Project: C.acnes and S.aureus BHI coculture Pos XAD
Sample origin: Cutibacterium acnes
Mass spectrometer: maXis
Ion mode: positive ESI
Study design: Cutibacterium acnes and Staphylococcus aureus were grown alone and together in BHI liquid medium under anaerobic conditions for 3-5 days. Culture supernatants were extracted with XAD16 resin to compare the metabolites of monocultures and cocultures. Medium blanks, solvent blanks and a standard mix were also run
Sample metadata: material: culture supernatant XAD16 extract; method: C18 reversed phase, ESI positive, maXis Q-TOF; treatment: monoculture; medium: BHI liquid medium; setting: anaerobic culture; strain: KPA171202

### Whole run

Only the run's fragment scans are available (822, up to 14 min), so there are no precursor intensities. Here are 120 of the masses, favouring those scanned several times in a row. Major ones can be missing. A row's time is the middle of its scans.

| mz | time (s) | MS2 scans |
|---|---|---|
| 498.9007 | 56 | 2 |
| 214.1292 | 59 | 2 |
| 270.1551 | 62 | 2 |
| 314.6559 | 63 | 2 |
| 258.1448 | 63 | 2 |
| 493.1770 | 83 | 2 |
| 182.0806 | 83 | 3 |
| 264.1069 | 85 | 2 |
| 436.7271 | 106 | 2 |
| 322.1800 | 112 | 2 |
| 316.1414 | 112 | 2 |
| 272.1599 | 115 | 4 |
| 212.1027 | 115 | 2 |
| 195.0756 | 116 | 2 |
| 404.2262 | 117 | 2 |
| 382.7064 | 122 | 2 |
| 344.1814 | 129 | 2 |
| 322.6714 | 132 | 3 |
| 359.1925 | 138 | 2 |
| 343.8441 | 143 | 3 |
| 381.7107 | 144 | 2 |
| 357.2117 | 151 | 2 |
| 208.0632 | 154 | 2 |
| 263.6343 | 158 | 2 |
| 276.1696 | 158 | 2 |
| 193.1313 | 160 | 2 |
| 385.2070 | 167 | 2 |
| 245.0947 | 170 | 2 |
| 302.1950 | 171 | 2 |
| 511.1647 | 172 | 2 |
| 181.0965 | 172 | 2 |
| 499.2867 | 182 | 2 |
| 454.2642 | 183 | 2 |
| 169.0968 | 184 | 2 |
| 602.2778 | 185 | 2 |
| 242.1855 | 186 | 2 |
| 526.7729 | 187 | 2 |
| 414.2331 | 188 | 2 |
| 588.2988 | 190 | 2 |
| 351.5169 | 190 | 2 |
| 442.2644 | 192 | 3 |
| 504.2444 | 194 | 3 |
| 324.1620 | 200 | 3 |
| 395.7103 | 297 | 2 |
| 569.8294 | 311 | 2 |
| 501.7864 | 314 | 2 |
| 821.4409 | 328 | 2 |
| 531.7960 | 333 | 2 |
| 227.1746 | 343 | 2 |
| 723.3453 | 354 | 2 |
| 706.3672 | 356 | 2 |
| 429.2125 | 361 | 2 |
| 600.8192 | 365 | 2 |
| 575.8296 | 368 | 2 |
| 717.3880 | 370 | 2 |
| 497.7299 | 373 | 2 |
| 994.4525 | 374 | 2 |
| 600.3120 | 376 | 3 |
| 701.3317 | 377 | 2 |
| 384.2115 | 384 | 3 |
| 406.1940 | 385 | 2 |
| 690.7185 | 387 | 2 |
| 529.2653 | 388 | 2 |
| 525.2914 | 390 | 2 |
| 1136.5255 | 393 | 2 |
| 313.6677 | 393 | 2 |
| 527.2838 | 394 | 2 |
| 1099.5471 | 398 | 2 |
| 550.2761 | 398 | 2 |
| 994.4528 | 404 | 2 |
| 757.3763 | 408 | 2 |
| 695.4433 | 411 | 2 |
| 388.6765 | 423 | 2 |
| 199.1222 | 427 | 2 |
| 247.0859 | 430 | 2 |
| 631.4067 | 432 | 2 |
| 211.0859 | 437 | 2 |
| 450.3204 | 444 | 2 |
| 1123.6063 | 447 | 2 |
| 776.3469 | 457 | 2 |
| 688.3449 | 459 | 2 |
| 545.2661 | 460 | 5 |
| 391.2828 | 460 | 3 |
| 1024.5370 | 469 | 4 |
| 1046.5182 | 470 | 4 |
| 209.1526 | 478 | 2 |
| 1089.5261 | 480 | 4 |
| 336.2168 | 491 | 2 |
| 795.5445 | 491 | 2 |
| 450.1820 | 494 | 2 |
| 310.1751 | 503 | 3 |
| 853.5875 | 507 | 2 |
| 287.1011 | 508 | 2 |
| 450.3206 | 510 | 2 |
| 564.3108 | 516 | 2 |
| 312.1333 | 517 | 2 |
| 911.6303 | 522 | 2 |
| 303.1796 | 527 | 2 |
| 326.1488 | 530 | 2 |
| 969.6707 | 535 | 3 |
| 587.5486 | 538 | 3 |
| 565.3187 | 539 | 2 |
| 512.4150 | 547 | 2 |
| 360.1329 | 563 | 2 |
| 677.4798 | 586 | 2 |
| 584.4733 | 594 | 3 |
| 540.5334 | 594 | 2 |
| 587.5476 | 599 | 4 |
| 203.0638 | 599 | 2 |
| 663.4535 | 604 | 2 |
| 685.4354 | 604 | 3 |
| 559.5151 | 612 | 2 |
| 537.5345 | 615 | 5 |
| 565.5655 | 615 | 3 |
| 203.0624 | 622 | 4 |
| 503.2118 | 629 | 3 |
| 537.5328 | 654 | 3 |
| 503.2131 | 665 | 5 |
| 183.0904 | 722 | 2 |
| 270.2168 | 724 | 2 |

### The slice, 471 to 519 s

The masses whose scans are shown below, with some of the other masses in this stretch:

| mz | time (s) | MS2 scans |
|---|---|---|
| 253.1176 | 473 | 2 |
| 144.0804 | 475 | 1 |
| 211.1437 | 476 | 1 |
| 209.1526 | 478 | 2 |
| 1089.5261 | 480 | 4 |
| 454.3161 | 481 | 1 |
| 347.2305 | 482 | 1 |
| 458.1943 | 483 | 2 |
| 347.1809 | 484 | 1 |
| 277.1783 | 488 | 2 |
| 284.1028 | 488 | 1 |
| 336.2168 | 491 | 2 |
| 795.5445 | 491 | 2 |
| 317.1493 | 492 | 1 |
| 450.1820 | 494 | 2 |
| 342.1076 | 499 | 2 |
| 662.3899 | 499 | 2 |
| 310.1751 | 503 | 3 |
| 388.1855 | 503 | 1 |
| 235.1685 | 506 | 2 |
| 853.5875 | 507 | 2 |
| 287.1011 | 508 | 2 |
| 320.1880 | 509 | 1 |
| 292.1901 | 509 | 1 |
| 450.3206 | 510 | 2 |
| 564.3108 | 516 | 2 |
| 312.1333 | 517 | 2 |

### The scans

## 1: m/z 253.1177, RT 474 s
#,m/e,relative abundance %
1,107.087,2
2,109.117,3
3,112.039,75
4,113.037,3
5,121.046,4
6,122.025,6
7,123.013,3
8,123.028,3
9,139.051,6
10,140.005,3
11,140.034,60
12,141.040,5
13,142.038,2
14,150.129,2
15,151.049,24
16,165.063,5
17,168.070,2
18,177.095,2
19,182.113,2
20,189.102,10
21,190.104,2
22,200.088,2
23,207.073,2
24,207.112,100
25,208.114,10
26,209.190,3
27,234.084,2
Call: Ion C12H17N2O4+, likely [M+H]+ of C12H16N2O4; structure open. Likely class: Carboxylic acids and derivatives.
Possible structures for C12H16N2O4 [M+H]+ (probability):
CC(C)CC(NC(=O)c1cccc(=O)[nH]1)C(=O)O 0.07
CC(C)CC(NC(=O)c1ncccc1O)C(=O)O (in silico) 0.05
CCC(C)C(NC(=O)c1ncccc1O)C(=O)O 0.03
not listed 0.85
Fragment ions:
m/z 112.039 C5H6NO2+
m/z 140.034 C6H6NO3+
m/z 151.049 C7H7N2O2+
m/z 189.102 C11H13N2O+
m/z 207.112 C11H15N2O2+

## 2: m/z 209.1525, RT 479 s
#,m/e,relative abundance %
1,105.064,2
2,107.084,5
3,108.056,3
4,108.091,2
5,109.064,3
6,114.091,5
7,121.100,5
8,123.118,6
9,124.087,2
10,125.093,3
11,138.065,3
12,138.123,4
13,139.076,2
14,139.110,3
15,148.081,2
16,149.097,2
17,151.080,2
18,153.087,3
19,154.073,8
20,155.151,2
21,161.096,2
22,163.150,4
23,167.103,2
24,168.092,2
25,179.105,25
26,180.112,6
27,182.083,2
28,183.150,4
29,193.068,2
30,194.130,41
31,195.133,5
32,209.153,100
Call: The ion is C13H21O2+. This scan alone may not settle the call.

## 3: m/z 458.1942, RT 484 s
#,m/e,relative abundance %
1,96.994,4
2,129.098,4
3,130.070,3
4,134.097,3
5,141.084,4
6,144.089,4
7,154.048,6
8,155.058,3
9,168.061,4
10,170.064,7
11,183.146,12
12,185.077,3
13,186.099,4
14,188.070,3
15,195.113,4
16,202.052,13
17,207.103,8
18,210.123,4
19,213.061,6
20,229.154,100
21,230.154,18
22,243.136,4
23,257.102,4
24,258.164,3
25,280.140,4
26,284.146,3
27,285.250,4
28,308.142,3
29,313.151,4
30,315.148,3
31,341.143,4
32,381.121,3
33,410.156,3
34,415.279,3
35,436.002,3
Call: Best ion formula, uncertain: C20H32N3O7S+.
Fragment ions:
m/z 96.994 CH5O3S+
m/z 168.061 C3H10N3O5+
m/z 170.064 C8H12NOS+
m/z 202.052 C8H12NO3S+
m/z 229.154 C11H21N2O3+

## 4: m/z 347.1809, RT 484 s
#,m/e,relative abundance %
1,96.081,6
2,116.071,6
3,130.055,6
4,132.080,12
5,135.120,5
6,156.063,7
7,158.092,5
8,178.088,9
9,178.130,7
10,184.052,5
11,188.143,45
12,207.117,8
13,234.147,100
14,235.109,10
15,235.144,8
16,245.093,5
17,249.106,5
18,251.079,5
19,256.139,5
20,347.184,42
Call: Best ion formula, uncertain: C18H28NaO5+. Another ion of the same compound would help confirm this.

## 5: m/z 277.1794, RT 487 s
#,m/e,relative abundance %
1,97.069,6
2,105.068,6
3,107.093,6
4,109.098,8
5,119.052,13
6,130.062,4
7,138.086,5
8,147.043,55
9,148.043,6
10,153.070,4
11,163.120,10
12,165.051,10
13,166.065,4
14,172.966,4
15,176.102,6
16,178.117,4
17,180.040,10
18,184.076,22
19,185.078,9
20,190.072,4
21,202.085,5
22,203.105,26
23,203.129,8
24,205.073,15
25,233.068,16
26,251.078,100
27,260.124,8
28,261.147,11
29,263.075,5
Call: Best ion formula, uncertain: C17H25O3+. This scan alone may not settle the call. Some main peaks are unassigned, so the spectrum may be mixed.

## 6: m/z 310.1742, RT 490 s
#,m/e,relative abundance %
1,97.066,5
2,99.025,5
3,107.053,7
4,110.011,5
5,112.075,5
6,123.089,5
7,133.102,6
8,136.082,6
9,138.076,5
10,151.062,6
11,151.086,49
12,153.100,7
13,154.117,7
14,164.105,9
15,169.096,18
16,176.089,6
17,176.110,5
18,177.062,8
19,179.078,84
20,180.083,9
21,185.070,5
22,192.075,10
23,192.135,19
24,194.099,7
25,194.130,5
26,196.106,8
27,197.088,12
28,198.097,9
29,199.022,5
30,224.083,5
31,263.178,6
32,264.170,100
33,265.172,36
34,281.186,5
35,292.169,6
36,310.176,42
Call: Ion C15H24N3O4+, likely [M+H]+ of C15H23N3O4; structure open. This scan alone may not settle the call.
Fragment ions:
m/z 112.075 C6H10NO+
m/z 138.076 C4H12NO4+
m/z 151.086 C8H11N2O+
m/z 169.096 C8H13N2O2+
m/z 192.075 C9H10N3O2+
m/z 264.170 C14H22N3O2+
m/z 310.176 C15H24N3O4+ (precursor)

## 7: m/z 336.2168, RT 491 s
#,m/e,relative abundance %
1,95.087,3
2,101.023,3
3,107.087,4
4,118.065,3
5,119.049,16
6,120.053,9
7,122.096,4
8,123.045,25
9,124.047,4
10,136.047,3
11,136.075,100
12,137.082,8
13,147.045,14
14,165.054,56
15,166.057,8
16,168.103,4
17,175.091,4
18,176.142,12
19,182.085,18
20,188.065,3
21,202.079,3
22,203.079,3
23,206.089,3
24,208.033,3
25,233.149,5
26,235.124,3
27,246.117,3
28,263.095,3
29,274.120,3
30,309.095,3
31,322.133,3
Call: [M+H]+ of C19H29NO4; a weak lead is C10:0 N-Acyl Tyrosine, CCCCCCCCCC(=O)NC(Cc1ccc(O)cc1)C(=O)O or something close to it. This scan alone may not settle the call.
Possible structures for C19H29NO4 [M+H]+ (probability):
C10:0 N-Acyl Tyrosine, CCCCCCCCCC(=O)NC(Cc1ccc(O)cc1)C(=O)O 0.35
not listed 0.65
Fragment ions:
m/z 119.049 C8H7O+
m/z 122.096 C8H12N+
m/z 136.075 C8H10NO+
m/z 165.054 C9H9O3+
m/z 176.142 C12H18N+

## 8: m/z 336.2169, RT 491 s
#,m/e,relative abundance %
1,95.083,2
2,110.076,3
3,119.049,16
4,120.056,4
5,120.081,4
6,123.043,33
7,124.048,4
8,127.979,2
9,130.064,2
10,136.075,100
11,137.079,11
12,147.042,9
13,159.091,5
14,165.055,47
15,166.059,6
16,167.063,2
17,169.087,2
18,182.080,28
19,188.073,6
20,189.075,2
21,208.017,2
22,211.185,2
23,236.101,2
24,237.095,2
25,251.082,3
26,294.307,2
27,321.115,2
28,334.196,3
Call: C19H29NO4, seen as [M+H]+. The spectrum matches C10:0 N-Acyl Tyrosine, CCCCCCCCCC(=O)NC(Cc1ccc(O)cc1)C(=O)O (MSI level 2).
Fragment ions:
m/z 119.049 C8H7O+
m/z 123.043 C7H7O2+
m/z 136.075 C8H10NO+ tyrosine immonium
m/z 165.055 C9H9O3+ (piece *C(Cc1ccc(O)cc1)C(=O)O)
m/z 182.080 C9H12NO3+ (piece *NC(Cc1ccc(O)cc1)C(=O)O)

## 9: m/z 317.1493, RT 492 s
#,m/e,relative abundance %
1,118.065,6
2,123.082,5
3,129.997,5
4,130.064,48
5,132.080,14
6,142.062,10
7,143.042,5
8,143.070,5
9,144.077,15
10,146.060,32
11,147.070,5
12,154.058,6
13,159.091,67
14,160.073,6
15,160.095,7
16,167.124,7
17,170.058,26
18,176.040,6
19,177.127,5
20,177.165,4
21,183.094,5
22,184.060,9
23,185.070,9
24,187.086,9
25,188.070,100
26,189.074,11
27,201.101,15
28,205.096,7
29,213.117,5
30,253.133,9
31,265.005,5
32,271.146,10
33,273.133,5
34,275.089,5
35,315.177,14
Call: Ion C17H21N2O4+, likely [M+H]+ of C17H20N2O4; structure open.
Possible structures for C17H20N2O4 [M+H]+ (probability):
CCC(C)C(=O)C(=O)NC(Cc1c[nH]c2ccccc12)C(=O)O 0.18
CC(C)CC(=O)C(=O)NC(Cc1c[nH]c2ccccc12)C(=O)O (in silico) 0.09
not listed 0.73
Fragment ions:
m/z 118.065 C8H8N+
m/z 130.064 C9H8N+
m/z 132.080 C9H10N+
m/z 143.070 C7H11O3+
m/z 146.060 C9H8NO+
m/z 159.091 C10H11N2+
m/z 170.058 C8H10O4+•
m/z 177.127 C12H17O+
m/z 184.060 C8H10NO4+
m/z 185.070 C11H9N2O+
m/z 187.086 C11H11N2O+
m/z 188.070 C11H10NO2+
m/z 201.101 C12H13N2O+
m/z 205.096 C11H13N2O2+
m/z 253.133 C16H17N2O+

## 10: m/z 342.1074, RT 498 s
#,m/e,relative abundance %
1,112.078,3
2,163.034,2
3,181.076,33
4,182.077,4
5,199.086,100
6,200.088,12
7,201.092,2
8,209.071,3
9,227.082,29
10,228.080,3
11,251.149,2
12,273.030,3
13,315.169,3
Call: Ion C17H16N3O5+, likely [M+H]+ of C17H15N3O5; structure open. This scan alone may not settle the call.
Possible structures for C17H15N3O5 [M+H]+ (probability):
Cc1nc(C(=O)NC(CC(=O)O)C(=O)O)cc2c1[nH]c1ccccc12 (in silico) 0.14
not listed 0.86
Fragment ions:
m/z 181.076 C12H9N2+
m/z 199.086 C12H11N2O+

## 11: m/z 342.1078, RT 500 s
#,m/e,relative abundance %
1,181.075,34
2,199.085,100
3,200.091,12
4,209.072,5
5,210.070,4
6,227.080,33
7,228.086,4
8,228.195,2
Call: Ion C17H16N3O5+, likely [M+H]+ of C17H15N3O5; structure open.
Possible structures for C17H15N3O5 [M+H]+ (probability):
Cc1nc(C(=O)NC(CC(=O)O)C(=O)O)cc2c1[nH]c1ccccc12 (in silico) 0.22
not listed 0.78
Fragment ions:
m/z 181.075 C12H9N2+
m/z 199.085 C12H11N2O+

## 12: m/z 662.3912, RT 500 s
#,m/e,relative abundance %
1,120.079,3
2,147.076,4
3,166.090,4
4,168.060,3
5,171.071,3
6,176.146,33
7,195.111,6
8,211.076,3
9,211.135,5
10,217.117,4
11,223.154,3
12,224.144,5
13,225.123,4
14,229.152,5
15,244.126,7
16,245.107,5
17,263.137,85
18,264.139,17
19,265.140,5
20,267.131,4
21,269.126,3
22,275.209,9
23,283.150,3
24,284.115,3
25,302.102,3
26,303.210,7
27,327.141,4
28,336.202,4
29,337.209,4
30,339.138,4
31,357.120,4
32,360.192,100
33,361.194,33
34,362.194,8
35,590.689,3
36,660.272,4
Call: Best ion formula, uncertain: C37H52N5O6+.
Fragment ions:
m/z 195.111 C10H15N2O2+
m/z 217.117 C9H17N2O4+
m/z 245.107 C17H13N2+
m/z 263.137 C12H17N5O2+•
m/z 303.210 C23H27+
m/z 360.192 C19H26N3O4+

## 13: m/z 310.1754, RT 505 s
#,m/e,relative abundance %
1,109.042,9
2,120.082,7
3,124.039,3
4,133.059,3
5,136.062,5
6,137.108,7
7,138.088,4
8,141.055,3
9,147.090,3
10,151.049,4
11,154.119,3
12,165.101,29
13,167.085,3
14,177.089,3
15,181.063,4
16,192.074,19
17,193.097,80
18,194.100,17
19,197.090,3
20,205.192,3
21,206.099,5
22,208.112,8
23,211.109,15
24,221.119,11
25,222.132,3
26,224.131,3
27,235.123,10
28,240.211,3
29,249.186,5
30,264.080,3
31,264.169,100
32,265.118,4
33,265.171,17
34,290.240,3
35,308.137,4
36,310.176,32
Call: Ion C15H24N3O4+, likely [M+H]+ of C15H23N3O4; structure open. This scan alone may not settle the call.
Fragment ions:
m/z 165.101 C9H13N2O+
m/z 193.097 C10H13N2O2+
m/z 211.109 C13H13N3+•
m/z 264.169 C14H22N3O2+
m/z 310.176 C15H24N3O4+ (precursor)

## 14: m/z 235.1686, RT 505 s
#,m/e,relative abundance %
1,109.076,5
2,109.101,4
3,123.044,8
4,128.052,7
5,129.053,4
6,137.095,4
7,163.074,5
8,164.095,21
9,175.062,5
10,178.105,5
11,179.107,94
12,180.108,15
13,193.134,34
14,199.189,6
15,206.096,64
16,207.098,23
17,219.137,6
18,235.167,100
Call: Neutral losses: C4H8 to 179.107. No formula scored well. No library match.

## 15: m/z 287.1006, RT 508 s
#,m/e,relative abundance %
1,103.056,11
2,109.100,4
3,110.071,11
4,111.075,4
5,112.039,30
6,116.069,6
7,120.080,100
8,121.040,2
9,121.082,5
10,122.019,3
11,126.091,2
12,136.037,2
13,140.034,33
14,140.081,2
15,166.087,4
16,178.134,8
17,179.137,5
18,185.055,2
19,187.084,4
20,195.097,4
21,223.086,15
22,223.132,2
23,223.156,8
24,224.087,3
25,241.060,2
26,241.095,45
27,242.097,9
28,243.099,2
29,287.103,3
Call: Neutral losses: CH2O2 to 241.095. Small ions: 140.034 C6H6NO3+, 120.080 C8H10N+, 112.039 C5H6NO2+, 110.071 C5H8N3+. Often a marker: 120.080 (phenylalanine immonium); isomers are possible. No formula scored well. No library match.

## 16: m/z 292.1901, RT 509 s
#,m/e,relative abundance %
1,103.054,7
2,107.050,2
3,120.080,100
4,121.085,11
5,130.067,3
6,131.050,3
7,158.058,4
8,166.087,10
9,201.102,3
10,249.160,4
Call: Putatively Phe-C8:0 (C17H25NO3, [M+H]+): C(=O)(CCCCCCC)NC(Cc1ccccc1)C(=O)O.
Fragment ions:
m/z 103.054 C8H7+
m/z 107.050 C7H7O+
m/z 120.080 C8H10N+ phenylalanine immonium
m/z 131.050 C9H7O+

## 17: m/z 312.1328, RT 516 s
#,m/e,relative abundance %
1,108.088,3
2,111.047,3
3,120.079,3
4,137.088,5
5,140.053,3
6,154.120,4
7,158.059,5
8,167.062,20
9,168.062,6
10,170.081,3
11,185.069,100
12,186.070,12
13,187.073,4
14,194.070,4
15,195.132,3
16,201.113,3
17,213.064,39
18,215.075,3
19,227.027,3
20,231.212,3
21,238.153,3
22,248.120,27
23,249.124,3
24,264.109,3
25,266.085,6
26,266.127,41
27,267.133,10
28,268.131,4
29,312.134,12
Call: The ion is C17H18N3O3+. This scan alone may not settle the call.

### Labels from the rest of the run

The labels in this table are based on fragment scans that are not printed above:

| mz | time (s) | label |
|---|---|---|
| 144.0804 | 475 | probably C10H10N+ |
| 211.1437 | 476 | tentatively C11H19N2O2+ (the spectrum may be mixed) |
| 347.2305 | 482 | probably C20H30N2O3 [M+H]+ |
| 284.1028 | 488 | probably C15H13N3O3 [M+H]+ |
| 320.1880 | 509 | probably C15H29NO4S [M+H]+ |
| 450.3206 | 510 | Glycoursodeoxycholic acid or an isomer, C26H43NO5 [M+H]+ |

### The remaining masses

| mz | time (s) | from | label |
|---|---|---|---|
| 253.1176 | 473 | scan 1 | probably C12H16N2O4 [M+H]+ |
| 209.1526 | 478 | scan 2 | probably C13H21O2+ |
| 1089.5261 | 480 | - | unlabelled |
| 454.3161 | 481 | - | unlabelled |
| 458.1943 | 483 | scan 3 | tentatively C20H32N3O7S+ |
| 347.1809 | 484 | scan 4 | tentatively C18H28NaO5+ |
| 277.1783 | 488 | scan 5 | tentatively C17H25O3+ (the spectrum may be mixed) |
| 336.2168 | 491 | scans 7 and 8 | putatively C10:0 N-Acyl Tyrosine, C19H29NO4 [M+H]+ |
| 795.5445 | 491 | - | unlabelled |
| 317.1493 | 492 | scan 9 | probably C17H20N2O4 [M+H]+ |
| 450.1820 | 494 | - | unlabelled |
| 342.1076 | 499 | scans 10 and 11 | probably C17H15N3O5 [M+H]+ |
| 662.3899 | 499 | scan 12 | tentatively C37H52N5O6+ |
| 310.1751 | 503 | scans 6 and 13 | probably C15H23N3O4 [M+H]+ |
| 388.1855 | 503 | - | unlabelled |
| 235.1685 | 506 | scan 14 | unlabelled |
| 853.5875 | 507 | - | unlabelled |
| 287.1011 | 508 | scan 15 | unlabelled |
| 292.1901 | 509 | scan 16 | putatively Phe-C8:0, C17H25NO3 [M+H]+ |
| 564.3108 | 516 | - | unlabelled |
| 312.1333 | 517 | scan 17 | probably C17H18N3O3+ |